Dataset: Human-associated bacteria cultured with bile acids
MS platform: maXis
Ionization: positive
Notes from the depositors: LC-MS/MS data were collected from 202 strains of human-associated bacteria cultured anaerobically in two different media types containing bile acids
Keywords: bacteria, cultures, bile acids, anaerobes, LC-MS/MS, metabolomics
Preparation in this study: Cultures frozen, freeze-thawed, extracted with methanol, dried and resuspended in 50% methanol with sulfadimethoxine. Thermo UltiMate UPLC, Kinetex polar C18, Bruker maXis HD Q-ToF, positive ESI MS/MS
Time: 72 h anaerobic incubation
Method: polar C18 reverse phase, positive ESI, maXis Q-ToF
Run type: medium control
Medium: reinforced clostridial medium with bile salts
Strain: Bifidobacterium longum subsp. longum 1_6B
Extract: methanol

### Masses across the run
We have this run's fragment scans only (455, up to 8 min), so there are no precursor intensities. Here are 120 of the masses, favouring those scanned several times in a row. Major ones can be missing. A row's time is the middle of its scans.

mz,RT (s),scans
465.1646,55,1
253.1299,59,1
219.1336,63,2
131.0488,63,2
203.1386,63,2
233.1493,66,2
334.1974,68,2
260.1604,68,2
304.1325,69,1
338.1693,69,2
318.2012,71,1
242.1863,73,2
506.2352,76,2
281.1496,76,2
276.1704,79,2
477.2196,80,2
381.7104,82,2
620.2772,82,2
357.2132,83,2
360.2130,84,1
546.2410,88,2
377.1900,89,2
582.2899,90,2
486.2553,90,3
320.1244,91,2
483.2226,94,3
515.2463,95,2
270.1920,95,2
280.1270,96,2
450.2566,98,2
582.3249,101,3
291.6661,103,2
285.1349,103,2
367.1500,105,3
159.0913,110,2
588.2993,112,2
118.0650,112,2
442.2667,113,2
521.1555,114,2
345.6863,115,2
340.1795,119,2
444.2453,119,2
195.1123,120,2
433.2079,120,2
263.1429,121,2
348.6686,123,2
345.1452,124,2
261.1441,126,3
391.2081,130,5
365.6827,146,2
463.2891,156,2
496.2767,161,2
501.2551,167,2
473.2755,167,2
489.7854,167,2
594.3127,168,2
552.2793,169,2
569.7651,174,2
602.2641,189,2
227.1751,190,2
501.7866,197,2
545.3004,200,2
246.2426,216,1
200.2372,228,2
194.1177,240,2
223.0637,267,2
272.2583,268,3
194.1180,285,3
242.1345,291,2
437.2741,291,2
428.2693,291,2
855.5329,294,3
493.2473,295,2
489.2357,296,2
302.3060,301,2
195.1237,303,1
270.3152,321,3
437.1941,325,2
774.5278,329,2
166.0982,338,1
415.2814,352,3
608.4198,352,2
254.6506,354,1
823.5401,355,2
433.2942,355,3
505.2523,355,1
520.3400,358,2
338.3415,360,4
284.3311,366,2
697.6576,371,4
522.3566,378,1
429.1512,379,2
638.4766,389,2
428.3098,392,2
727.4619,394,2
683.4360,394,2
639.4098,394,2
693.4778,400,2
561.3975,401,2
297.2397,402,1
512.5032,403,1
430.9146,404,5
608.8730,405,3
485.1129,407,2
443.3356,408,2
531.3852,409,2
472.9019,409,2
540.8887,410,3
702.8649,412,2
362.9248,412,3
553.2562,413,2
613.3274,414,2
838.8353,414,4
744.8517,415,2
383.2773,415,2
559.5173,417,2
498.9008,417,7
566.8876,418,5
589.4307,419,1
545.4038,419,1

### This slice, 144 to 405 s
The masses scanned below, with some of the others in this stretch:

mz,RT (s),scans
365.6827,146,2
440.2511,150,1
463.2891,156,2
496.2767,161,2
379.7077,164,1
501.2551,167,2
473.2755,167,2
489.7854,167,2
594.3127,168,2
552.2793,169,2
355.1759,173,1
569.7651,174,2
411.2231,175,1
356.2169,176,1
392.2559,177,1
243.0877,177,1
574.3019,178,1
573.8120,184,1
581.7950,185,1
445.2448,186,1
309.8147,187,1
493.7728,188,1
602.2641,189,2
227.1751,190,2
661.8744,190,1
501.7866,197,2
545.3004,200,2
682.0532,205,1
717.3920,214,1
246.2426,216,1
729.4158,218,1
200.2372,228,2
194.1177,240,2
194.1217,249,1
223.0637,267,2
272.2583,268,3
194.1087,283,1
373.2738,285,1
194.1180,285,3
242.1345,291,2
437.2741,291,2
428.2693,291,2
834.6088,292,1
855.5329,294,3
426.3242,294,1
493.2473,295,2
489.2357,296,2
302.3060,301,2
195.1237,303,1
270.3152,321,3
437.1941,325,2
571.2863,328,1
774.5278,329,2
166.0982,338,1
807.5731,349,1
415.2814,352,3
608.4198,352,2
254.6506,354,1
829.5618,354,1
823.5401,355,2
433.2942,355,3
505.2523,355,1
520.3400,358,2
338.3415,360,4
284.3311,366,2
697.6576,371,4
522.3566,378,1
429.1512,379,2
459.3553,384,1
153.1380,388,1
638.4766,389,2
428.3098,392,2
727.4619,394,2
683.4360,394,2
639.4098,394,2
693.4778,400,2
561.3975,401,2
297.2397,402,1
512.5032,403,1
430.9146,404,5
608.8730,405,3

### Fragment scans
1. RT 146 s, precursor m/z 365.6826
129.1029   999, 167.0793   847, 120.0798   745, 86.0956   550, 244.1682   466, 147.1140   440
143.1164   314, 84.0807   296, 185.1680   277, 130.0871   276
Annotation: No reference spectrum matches. No confident formula. Small ions: 130.0871 C6H12NO2+, 129.1029 C6H13N2O+, 120.0798 C8H10N+, 86.0956 C5H12N+, 84.0807 C5H10N+. Possible markers: 120.0798 (phenylalanine immonium), 86.0956 (leucine or isoleucine immonium), 84.0807 (lysine or pipecolate immonium).

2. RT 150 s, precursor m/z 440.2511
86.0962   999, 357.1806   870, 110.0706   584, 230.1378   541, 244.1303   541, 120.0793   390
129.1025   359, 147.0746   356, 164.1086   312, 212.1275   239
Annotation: Likely formula C20H33N5O6 ([M+H]+, ion C20H34N5O6+). This scan alone may not settle the call. Confidence 0.74.
Ranked candidates for C20H33N5O6 [M+H]+:
  CC(C)CC(NC(=O)C1CCCN1C(=O)CN)C(=O)NCC(=O)N1CCCC1C(=O)O, p=0.28
  CCC(C)C(NC(=O)C1CCCN1C(=O)CN)C(=O)NCC(=O)N1CCCC1C(=O)O, p=0.11
  other, p=0.61
Peak formulas, by exact mass:
  86.0962 C5H12N+
  110.0706 C5H8N3+
  129.1025 C6H13N2O+
  212.1275 C11H18NO3+
  230.1378 C11H20NO4+

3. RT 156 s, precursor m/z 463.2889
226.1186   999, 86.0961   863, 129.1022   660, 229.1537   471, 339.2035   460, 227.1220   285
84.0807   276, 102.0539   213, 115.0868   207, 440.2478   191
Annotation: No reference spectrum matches. No confident formula. Small ions: 115.0868 C5H11N2O+, 86.0961 C5H12N+, 84.0807 C5H10N+. Possible markers: 86.0961 (leucine or isoleucine immonium), 84.0807 (lysine or pipecolate immonium).

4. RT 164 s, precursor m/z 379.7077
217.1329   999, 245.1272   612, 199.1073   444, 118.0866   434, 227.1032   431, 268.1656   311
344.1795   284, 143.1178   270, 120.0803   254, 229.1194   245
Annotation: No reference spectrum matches. No confident formula. Small ions: 120.0803 C8H10N+, 118.0866 C5H12NO2+. Possible markers: 120.0803 (phenylalanine immonium).

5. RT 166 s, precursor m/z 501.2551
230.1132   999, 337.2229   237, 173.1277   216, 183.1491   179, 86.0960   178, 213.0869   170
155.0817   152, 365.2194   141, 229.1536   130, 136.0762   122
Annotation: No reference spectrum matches. No confident formula. Small ions: 136.0762 C8H10NO+, 86.0960 C5H12N+. Possible markers: 86.0960 (leucine or isoleucine immonium).

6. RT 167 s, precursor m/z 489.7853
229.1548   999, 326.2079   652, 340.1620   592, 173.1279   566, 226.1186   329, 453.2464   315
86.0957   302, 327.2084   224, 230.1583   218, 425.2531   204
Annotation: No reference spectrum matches. No confident formula. Small ions: 86.0957 C5H12N+. Possible markers: 86.0957 (leucine or isoleucine immonium).

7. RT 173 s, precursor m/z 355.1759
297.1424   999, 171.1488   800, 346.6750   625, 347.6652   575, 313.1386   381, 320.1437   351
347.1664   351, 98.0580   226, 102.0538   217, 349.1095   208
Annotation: Tentative composition C19H23N4O3+. This scan alone may not settle the call. Some main peaks are unassigned, so the spectrum may be mixed.

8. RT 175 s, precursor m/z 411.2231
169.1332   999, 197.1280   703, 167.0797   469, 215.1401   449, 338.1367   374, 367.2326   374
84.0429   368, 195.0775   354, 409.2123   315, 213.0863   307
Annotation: Tentative composition C19H31N4O6+. This scan alone may not settle the call. Confidence 0.77.
Peak formulas, by exact mass:
  169.1332 C9H17N2O+
  195.0775 C9H11N2O3+
  197.1280 C10H17N2O2+
  213.0863 C9H13N2O4+ (C10H18N2O2 lost)
  215.1401 C10H19N2O3+ (C9H12N2O3 lost)
  367.2326 C18H31N4O4+ (CO2 lost)

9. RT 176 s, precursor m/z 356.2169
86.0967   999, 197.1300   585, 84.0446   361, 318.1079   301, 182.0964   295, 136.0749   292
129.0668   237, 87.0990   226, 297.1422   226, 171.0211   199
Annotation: Tentative composition C17H30N3O5+. This scan alone may not settle the call. Some main peaks are unassigned, so the spectrum may be mixed.

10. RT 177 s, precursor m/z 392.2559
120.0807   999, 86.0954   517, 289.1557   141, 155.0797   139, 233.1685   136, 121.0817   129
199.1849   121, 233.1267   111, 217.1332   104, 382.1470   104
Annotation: Tentative composition C21H34N3O4+.

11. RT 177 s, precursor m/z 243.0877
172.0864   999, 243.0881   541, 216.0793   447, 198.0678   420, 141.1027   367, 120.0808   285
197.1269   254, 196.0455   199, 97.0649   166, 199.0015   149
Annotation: [M+H]+ of C12H10N4O2; best candidate, uncertain: lumichrome, Cc1cc2nc3[nH]c(=O)[nH]c(=O)c3nc2cc1C.

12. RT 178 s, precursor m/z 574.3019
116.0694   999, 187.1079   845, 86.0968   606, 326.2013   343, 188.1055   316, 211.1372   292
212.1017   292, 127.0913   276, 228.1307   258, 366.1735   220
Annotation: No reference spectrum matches. No confident formula. Small ions: 86.0968 C5H12N+. Possible markers: 86.0968 (leucine or isoleucine immonium).

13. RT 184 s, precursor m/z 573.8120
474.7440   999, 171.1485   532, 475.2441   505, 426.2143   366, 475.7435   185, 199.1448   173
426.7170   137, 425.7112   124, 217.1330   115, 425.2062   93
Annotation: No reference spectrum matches. No confident formula.

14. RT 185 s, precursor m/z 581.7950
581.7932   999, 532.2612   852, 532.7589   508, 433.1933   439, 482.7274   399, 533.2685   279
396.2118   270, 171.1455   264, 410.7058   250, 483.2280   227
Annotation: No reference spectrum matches. No confident formula.

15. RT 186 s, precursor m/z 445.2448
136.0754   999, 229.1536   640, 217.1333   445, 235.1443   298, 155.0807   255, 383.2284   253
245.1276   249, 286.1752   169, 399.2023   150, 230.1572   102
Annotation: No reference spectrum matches. Candidate ion formulas, none certain: C23H33N4O5+, score 0.13. Mass differences fit C2H6O to 399.2023.

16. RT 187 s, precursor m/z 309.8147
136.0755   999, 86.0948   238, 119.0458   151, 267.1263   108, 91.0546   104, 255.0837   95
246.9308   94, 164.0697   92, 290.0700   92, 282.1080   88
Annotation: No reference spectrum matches. No confident formula. Small ions: 91.0546 C7H7+.

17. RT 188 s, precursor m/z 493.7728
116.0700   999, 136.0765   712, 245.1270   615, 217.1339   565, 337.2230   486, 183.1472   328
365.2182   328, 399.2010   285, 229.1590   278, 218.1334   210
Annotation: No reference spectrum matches. No confident formula. Small ions: 136.0765 C8H10NO+, 116.0700 C5H10NO2+. Possible markers: 136.0765 (tyrosine immonium).

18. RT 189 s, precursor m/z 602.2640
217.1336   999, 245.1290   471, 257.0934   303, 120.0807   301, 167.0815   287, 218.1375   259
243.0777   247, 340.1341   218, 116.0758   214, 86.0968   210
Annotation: Likely formula C29H39N5O7S ([M+H]+, ion C29H40N5O7S+). This scan alone may not settle the call. Confidence 0.87.
Ranked candidates for C29H39N5O7S [M+H]+:
  CSCCC(NC(=O)C1CCC(=O)N1)C(=O)N1CCCC1C(=O)NC(Cc1ccccc1)C(=O)N1CCCC1C(=O)O (in silico), p=0.18
  other, p=0.82
Peak formulas, by exact mass:
  86.0968 C5H12N+
  120.0807 C8H10N+
  167.0815 C8H11N2O2+
  217.1336 C13H17N2O+
  243.0777 C13H11N2O3+
  245.1290 C14H17N2O2+
  257.0934 C14H13N2O3+

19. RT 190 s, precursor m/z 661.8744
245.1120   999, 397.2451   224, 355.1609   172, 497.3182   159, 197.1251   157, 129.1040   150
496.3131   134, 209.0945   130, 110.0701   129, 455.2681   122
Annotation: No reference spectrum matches. No confident formula.

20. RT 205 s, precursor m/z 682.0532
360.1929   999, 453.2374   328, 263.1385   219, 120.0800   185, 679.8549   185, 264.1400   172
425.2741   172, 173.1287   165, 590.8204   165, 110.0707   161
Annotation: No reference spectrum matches. No confident formula. Small ions: 120.0800 C8H10N+, 110.0707 C5H8N3+. Possible markers: 120.0800 (phenylalanine immonium), 110.0707 (histidine immonium).

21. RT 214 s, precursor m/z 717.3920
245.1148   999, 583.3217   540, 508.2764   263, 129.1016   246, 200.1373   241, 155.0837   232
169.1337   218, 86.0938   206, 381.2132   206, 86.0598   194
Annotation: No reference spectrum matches. No confident formula. Small ions: 86.0598 C4H8NO+.

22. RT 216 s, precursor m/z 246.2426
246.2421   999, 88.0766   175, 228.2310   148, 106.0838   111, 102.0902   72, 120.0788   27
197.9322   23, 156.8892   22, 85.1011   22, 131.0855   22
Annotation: Likely formula C14H31NO2 ([M+H]+, ion C14H32NO2+).

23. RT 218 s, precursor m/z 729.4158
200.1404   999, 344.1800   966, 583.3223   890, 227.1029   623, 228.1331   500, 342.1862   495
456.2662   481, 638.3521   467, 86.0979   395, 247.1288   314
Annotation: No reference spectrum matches. No confident formula. Mass differences fit C3H9NO2 to 638.3521.

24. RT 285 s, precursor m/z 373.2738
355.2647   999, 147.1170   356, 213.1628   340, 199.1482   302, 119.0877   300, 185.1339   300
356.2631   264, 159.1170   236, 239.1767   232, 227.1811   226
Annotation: The ion is C24H37O3+. Confidence 1.00. Likely class: Steroids and steroid derivatives.
Peak formulas, by exact mass:
  147.1170 C11H15+
  159.1170 C12H15+
  199.1482 C15H19+ (C9H18O3 lost)
  213.1628 C16H21+ (C8H16O3 lost)
  355.2647 C24H35O2+ (H2O lost)

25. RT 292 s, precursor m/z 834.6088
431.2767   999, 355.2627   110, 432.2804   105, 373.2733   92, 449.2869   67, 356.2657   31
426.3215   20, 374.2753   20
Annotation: Tentative composition C48H84NO10+. Confidence 0.61.
Peak formulas, by exact mass:
  355.2627 C24H35O2+
  373.2733 C24H37O3+
  431.2767 C26H39O5+

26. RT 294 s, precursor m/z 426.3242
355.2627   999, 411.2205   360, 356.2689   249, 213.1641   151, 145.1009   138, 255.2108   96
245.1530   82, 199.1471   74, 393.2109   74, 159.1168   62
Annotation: [M+NH4]+ of C24H40O5: cholic acid, CC(CCC(=O)O)C1CCC2C3C(O)CC4CC(O)CCC4(C)C3CC(O)C12C, or an isomer much like it. Confidence 0.93. Likely class: Steroids and steroid derivatives.
Ranked candidates for C24H40O5 [M+NH4]+:
  cholic acid, CC(CCC(=O)O)C1CCC2C3C(O)CC4CC(O)CCC4(C)C3CC(O)C12C, p=0.43
  Muricholic acid, CC(CCC(=O)O)C1CCC2C3C(O)C(O)C4CC(O)CCC4(C)C3CCC12C, p=0.10
  CC(CCC(=O)O)C1C(O)CC2C3C(O)CC4CCCCC4(C)C3CC(O)C21C, p=0.07
  CC(CCC(=O)O)C1CC(O)C2C3CCC4CC(O)CCC4(C)C3C(O)CC12C, p=0.05
  1,3,12-Trihydroxycholan-24-oic acid, CC(CCC(=O)O)C1CCC2C3CCC4CC(O)CC(O)C4(C)C3CC(O)C12C, p=0.04
  other, p=0.31
Peak formulas, by exact mass:
  145.1009 C11H13+
  159.1168 C12H15+
  199.1471 C15H19+
  213.1641 C16H21+
  355.2627 C24H35O2+

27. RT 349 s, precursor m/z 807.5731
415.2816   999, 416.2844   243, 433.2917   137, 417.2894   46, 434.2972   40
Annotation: The ion is C48H80NaO8+. Confidence 0.97. Likely class: Steroids and steroid derivatives.
Peak formulas, by exact mass:
  415.2816 C24H40NaO4+
  433.2917 C24H42NaO5+

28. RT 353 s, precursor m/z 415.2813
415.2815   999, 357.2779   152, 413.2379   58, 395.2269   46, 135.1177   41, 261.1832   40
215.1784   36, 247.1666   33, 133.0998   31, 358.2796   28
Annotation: The ion is C24H40NaO4+. Confidence 1.00. Likely class: Steroids and steroid derivatives. Possibly formed in the source.
Peak formulas, by exact mass:
  135.1177 C10H15+
  215.1784 C16H23+
  247.1666 C14H24NaO2+ (C10H16O2 lost)
  261.1832 C15H26NaO2+ (C9H14O2 lost)
  415.2815 C24H40NaO4+ (precursor)

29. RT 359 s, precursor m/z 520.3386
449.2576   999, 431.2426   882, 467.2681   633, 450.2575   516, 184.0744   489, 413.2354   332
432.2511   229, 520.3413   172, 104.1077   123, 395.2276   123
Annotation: Level 3: LPC 18:2 | C26H50NO7P | [M+H]+.
Peak formulas, by exact mass:
  104.1077 C5H14NO+
  431.2426 C21H38NO6P+•
  432.2511 C21H39NO6P+ (C5H12O lost)
  520.3413 C26H51NO7P+ (precursor)

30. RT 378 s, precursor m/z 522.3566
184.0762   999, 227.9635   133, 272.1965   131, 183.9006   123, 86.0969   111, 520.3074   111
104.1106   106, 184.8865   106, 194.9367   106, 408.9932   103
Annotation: The ion is C26H53NO7P+. Confidence 0.98. Likely class: Glycerophospholipids.
Peak formulas, by exact mass:
  86.0969 C5H12N+
  184.0762 C12H10NO+

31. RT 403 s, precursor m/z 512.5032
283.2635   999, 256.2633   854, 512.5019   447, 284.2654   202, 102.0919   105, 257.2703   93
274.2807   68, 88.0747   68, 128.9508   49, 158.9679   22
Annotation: The ion is C32H66NO3+. Confidence 0.99.
Peak formulas, by exact mass:
  88.0747 C4H10NO+
  102.0919 C5H12NO+
  256.2633 C16H34NO+
  283.2635 C18H35O2+
  512.5019 C32H66NO3+ (precursor)

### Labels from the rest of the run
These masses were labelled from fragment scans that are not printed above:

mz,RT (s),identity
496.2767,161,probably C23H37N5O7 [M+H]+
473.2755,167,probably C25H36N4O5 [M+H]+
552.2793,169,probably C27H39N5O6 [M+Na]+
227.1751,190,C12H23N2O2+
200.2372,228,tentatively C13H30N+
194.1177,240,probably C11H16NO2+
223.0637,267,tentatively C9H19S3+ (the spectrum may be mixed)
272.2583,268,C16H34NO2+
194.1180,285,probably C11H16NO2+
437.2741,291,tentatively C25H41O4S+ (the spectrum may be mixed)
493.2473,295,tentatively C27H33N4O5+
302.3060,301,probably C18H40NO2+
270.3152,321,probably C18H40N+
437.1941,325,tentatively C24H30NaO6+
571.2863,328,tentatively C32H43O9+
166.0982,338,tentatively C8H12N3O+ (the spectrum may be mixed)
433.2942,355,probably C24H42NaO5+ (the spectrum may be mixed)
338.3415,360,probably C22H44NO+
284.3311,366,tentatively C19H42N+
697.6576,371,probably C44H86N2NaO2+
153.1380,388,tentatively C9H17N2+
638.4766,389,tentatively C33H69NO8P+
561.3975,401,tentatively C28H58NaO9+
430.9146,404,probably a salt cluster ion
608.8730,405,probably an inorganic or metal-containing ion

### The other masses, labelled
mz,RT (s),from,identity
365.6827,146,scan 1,unlabelled
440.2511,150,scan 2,probably C20H33N5O6 [M+H]+
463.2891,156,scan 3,unlabelled
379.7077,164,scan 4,unlabelled
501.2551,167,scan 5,unlabelled
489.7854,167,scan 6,unlabelled
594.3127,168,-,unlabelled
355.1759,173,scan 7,tentatively C19H23N4O3+ (the spectrum may be mixed)
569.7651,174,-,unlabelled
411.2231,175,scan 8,tentatively C19H31N4O6+
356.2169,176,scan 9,tentatively C17H30N3O5+ (the spectrum may be mixed)
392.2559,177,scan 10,tentatively C21H34N3O4+
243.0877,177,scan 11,"tentatively lumichrome, C12H10N4O2 [M+H]+"
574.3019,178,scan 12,unlabelled
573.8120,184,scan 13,unlabelled
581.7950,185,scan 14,unlabelled
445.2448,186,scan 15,unlabelled
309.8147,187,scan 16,unlabelled
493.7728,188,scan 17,unlabelled
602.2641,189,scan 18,probably C29H39N5O7S [M+H]+
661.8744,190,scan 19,unlabelled
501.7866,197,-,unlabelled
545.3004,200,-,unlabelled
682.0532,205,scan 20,unlabelled
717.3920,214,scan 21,unlabelled
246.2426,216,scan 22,probably C14H31NO2 [M+H]+
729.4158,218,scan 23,unlabelled
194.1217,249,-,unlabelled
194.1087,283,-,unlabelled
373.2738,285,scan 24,C24H37O3+
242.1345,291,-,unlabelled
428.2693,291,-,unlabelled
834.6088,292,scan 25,tentatively C48H84NO10+
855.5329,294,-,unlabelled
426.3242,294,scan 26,"cholic acid or an isomer, C24H40O5 [M+NH4]+"
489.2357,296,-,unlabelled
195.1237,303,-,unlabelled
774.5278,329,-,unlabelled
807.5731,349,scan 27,C48H80NaO8+
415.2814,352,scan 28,C24H40NaO4+
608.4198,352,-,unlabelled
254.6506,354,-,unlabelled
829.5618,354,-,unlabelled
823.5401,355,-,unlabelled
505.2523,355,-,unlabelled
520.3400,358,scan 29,"LPC 18:2, C26H50NO7P [M+H]+"
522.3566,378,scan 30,C26H53NO7P+
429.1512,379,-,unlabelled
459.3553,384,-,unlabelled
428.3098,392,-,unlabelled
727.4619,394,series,"likely an ethoxylated polymer, one of a series with steps of C2H4O"
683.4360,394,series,"likely an ethoxylated polymer, one of a series with steps of C2H4O"
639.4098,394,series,"likely an ethoxylated polymer, one of a series with steps of C2H4O"
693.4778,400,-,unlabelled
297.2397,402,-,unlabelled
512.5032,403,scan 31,C32H66NO3+